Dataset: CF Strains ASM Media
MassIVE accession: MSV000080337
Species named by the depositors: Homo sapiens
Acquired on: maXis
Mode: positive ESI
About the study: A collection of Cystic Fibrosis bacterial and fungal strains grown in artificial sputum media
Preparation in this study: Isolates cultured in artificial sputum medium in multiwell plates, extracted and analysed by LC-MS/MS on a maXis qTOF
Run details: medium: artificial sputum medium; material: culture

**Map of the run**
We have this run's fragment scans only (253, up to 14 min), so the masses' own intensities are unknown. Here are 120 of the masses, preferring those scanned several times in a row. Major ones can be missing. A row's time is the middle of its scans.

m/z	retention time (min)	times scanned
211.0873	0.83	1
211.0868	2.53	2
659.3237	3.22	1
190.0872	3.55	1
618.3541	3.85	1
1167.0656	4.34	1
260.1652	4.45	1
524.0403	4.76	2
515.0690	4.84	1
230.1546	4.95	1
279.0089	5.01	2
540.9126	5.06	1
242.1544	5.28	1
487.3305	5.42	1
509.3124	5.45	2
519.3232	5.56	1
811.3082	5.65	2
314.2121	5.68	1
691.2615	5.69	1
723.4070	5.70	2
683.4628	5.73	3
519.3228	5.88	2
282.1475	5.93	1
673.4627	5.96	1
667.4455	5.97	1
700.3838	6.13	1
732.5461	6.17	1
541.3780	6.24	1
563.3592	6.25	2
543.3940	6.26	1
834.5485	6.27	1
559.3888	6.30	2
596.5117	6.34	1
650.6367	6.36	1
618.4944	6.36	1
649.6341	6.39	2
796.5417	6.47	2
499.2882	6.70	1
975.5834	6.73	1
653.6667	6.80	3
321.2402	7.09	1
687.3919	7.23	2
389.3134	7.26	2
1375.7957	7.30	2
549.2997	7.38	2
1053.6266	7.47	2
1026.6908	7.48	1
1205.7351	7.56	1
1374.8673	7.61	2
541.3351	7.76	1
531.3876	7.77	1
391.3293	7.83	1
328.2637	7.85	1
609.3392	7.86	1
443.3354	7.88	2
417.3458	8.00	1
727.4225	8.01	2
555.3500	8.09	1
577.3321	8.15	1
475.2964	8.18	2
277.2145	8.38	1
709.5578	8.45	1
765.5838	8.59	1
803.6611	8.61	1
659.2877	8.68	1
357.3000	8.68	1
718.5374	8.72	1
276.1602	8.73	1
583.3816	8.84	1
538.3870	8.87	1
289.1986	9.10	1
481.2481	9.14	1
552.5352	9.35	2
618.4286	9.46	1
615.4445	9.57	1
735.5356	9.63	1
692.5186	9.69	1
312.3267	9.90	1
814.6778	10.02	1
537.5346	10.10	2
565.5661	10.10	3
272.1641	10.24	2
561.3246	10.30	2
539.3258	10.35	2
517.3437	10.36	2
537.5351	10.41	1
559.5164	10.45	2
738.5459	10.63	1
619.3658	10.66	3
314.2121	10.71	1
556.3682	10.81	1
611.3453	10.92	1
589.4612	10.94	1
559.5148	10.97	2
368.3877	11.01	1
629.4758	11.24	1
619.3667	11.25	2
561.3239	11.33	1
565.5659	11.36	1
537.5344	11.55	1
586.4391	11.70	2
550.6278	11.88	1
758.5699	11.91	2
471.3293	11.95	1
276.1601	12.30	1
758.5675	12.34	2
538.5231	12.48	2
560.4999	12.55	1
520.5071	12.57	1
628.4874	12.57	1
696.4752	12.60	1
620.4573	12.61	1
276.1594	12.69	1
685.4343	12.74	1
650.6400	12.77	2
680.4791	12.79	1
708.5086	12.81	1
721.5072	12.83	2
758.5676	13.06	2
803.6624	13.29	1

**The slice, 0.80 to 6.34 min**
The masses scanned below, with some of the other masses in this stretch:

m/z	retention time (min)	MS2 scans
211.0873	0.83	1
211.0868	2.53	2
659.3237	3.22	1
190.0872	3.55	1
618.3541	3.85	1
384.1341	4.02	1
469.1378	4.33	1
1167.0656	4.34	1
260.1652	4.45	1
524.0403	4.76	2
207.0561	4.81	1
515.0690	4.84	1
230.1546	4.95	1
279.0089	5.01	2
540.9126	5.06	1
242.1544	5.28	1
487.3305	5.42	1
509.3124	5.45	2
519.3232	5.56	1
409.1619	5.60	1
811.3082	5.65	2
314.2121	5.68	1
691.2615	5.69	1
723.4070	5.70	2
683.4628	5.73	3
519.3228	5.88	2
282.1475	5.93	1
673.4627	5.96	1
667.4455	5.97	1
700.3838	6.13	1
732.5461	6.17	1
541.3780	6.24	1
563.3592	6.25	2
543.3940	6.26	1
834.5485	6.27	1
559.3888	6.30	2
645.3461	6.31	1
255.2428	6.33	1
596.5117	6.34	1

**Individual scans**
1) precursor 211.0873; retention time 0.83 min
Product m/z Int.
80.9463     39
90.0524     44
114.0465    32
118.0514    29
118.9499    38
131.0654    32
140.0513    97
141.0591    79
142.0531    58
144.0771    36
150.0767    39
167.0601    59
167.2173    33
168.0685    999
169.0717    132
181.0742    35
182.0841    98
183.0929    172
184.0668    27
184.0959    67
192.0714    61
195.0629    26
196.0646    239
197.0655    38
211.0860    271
Losses from the precursor: CO to 183.0929. Ion C13H11N2O+, likely [M+H]+ of C13H10N2O; structure open. A better scan would help confirm this. (p = 0.76).
Chance of each structure:
  19% Pyocyanin, C[n+]1c2ccccc2nc2c([O-])cccc21 as [M+H]+
  11% 1-Methoxyphenazine, COc1cccc2nc3ccccc3nc12 as [M+H]+
  10% C[n+]1c2ccccc2nc2cc(O)ccc21 as [M]+
  60% not listed

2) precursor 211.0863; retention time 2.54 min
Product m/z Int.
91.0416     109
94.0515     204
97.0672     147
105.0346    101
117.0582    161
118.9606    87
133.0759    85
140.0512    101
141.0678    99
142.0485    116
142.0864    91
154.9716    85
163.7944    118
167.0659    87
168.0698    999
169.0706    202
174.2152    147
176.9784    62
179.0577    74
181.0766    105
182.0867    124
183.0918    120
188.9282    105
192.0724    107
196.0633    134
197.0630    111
Losses from the precursor: CO to 183.0918, CH2O to 181.0766. Assigned product ions: 183.0918 C12H11N2+, 181.0766 C12H9N2+, 105.0346 C7H5O+. Ion C13H11N2O+, likely [M+H]+ of C13H10N2O; structure open.

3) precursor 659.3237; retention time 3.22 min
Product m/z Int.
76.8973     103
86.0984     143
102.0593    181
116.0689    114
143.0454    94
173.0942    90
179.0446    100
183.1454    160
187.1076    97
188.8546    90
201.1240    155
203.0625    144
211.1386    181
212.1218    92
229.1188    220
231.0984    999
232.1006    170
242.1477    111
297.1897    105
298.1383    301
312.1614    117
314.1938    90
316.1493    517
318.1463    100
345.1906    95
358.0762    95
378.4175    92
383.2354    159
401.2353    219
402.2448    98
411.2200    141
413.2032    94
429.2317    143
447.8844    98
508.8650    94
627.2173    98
Fragment formulas: 316.1493 C13H22N3O6+, 312.1614 C19H22NO3+, 211.1386 C6H19N4O4+, 201.1240 C9H17N2O3+. Tentative composition C28H47N6O12+. (p = 0.54)

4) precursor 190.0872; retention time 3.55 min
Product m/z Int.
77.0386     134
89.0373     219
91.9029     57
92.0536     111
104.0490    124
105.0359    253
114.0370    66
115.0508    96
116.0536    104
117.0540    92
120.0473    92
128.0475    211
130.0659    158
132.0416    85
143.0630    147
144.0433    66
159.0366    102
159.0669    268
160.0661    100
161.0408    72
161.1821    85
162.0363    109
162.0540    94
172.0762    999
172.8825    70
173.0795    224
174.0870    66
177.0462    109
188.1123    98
Losses from the precursor: H2O to 172.0762, C2H4O2 to 130.0659. Peaks explained: 172.0762 C11H10NO+, 162.0540 C9H8NO2+, 130.0659 C9H8N+, 104.0490 C7H6N+, 89.0373 C7H5+, 77.0386 C6H5+. Ion C11H12NO2+, likely [M+H]+ of C11H11NO2; structure open. (p = 0.81).
Chance of each structure for C11H11NO2 [M+H]+:
  29% 2-(2-hydroxyethyl)-1H-quinolin-4-one, O=c1cc(CCO)[nH]c2ccccc12
  71% not listed

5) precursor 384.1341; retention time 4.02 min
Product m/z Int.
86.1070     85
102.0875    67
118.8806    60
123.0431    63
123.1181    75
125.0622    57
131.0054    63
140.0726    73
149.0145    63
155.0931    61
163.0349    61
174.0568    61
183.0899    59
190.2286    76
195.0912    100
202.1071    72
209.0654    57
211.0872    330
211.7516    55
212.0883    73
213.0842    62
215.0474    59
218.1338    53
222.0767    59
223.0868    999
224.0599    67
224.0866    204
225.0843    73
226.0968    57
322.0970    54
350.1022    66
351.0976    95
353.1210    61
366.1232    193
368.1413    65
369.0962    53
Losses from the precursor: H2O to 366.1232. By mass alone: 123.1181 C9H15+.

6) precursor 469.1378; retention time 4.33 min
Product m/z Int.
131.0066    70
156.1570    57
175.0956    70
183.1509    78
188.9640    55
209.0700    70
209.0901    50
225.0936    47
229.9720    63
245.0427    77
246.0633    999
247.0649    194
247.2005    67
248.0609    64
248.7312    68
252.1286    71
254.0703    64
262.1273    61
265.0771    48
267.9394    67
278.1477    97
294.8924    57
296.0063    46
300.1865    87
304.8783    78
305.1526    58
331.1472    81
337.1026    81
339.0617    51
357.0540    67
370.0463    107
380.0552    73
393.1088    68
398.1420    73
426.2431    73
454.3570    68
Tentative composition C26H18N6NaO2+. This ion alone may not settle the call. (p = 0.69)

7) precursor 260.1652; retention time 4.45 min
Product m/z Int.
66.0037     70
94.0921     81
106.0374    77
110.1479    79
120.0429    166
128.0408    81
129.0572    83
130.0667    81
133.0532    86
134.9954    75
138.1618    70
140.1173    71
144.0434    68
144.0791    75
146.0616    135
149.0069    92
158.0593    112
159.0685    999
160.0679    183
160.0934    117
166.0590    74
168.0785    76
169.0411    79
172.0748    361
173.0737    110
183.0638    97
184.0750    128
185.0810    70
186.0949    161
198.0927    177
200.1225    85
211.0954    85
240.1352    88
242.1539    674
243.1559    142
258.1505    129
Losses from the precursor: H2O to 242.1539. Ion C16H22NO2+, likely [M+H]+ of C16H21NO2; structure open. (p = 0.77). Likely class: Quinolines and derivatives.
Chance of each structure for C16H21NO2 [M+H]+:
  13% 2-(7-hydroxyheptyl)-1H-quinolin-4-one, O=c1cc(CCCCCCCO)[nH]c2ccccc12
  87% not listed

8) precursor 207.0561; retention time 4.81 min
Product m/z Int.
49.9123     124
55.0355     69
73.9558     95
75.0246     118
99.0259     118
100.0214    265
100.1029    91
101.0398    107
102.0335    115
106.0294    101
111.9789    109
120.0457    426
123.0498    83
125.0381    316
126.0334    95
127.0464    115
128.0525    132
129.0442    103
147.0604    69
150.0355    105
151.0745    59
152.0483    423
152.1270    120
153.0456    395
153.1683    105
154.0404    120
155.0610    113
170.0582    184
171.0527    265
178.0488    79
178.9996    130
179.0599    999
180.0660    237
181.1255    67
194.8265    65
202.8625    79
Losses from the precursor: CO to 179.0599. Fragments: 179.0599 C12H7N2+, 152.0483 C11H6N+. Tentative composition C13H7N2O+.

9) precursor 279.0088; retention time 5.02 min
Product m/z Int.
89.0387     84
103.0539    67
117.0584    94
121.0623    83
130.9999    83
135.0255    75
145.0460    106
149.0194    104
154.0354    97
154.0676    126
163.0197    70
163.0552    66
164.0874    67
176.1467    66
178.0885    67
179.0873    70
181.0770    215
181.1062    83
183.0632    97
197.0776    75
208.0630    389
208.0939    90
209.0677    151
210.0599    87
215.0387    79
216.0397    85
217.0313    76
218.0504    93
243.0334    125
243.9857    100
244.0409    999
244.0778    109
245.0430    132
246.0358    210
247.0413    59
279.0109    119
Losses from the precursor: HCl to 243.0334. Fragments: 243.0334 C13H8ClN2O+, 181.0770 C12H9N2+, 130.9999 C4H4ClN2O+, 89.0387 C7H5+. Ion C13H9Cl2N2O+, likely [M+H]+ of C13H8Cl2N2O; structure open. (p = 0.81)

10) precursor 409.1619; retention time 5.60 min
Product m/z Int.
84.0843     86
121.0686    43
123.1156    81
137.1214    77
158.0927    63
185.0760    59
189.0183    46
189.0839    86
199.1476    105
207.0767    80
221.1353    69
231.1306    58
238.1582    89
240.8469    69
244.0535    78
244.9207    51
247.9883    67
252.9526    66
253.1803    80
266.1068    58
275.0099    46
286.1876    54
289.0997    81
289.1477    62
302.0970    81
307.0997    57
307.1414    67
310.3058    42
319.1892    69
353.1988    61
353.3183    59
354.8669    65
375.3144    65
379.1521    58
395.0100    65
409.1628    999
Losses from the precursor: CH2O to 379.1521. Tentative composition C22H26NaO6+. A better scan would help confirm this.

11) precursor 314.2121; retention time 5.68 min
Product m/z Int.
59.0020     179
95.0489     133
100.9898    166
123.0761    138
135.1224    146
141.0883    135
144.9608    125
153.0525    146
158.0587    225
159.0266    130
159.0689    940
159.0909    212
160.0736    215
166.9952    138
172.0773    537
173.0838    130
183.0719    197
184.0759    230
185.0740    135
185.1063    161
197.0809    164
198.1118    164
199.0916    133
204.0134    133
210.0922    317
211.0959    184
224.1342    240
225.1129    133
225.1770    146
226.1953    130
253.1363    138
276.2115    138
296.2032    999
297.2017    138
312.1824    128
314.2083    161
Losses from the precursor: H2O to 296.2032. Peaks explained: 296.2032 C20H26NO+, 184.0759 C12H10NO+, 95.0489 C6H7O+. Tentative composition C20H28NO2+. Much of the strong signal is not assigned to this ion.

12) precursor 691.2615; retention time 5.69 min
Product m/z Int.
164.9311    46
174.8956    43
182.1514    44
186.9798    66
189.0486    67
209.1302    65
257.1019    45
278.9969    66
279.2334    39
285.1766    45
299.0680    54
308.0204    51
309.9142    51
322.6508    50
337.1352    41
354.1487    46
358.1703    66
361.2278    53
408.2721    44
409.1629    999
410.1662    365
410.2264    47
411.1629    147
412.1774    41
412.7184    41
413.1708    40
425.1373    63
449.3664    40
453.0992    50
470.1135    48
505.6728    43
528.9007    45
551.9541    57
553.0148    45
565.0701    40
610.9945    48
Tentative composition C32H44NaO15+. A better scan would help confirm this. (p = 0.77)

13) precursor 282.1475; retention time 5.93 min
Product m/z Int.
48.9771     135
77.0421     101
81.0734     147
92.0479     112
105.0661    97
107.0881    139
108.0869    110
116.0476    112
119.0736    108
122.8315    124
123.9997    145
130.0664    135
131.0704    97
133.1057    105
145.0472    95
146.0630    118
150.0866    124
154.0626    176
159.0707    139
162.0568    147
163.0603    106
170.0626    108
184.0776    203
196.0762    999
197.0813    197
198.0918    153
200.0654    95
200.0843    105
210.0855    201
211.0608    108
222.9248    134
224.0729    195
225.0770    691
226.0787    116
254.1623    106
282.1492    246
Tentative composition C18H20NO2+. Much of the strong signal is not assigned to this ion.

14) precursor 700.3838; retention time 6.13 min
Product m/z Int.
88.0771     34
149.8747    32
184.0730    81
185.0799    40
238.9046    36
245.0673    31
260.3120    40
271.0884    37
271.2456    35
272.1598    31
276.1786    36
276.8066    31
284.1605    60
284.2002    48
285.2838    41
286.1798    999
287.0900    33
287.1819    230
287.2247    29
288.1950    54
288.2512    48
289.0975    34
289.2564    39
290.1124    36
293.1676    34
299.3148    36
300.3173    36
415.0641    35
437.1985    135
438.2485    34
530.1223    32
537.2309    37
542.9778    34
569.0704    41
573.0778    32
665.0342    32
Not annotated.

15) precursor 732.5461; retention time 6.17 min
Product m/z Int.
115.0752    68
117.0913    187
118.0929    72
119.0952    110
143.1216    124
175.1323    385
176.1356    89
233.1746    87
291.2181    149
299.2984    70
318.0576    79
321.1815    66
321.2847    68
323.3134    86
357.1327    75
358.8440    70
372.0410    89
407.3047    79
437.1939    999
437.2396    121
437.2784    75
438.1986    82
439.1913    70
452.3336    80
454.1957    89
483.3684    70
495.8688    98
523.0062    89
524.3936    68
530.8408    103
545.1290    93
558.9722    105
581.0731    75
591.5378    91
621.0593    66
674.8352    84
Fragments: 175.1323 C9H19O3+, 117.0913 C6H13O2+. Tentative composition C36H78NO13+. Much of the strong signal is not assigned to this ion.

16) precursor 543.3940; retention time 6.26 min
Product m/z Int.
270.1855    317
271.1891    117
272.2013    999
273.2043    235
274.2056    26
Assigned ions: 272.2013 C18H26NO+, 270.1855 C18H24NO+. Tentative composition C36H51N2O2+. (p = 0.82)

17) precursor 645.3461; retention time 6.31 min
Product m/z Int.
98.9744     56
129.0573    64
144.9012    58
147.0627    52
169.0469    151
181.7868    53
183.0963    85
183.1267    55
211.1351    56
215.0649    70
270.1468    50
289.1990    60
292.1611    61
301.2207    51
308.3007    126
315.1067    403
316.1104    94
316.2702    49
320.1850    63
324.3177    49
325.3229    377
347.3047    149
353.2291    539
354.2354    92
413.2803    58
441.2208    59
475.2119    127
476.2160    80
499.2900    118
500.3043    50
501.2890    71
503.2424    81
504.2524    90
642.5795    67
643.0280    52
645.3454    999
Losses from the precursor: C6H10O4 to 499.2900. Tentative composition C30H54NaO13+. A better scan would help confirm this. (p = 0.80)

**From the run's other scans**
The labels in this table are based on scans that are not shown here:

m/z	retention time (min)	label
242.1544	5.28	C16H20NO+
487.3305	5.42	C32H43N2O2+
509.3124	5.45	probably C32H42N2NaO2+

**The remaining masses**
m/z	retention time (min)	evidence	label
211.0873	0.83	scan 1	probably C13H10N2O [M+H]+
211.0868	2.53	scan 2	probably C13H10N2O [M+H]+
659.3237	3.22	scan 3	tentatively C28H47N6O12+
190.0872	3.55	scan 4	probably C11H11NO2 [M+H]+
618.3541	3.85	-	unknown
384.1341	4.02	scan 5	unknown
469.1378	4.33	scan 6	tentatively C26H18N6NaO2+
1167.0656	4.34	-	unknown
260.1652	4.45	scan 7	probably C16H21NO2 [M+H]+
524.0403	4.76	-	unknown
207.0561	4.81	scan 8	tentatively C13H7N2O+
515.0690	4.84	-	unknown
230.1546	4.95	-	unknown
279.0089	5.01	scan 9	probably C13H8Cl2N2O [M+H]+
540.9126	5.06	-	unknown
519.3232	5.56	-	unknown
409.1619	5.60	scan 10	tentatively C22H26NaO6+
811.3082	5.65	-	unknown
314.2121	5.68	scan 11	tentatively C20H28NO2+ (the spectrum may be mixed)
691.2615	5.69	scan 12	tentatively C32H44NaO15+
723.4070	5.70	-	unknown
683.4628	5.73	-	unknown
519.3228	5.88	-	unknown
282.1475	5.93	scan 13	tentatively C18H20NO2+ (the spectrum may be mixed)
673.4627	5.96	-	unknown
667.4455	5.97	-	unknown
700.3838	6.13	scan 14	unknown
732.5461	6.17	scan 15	tentatively C36H78NO13+ (the spectrum may be mixed)
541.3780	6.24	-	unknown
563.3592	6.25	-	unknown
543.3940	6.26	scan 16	tentatively C36H51N2O2+
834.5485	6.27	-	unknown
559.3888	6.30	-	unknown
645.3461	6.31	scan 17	tentatively C30H54NaO13+
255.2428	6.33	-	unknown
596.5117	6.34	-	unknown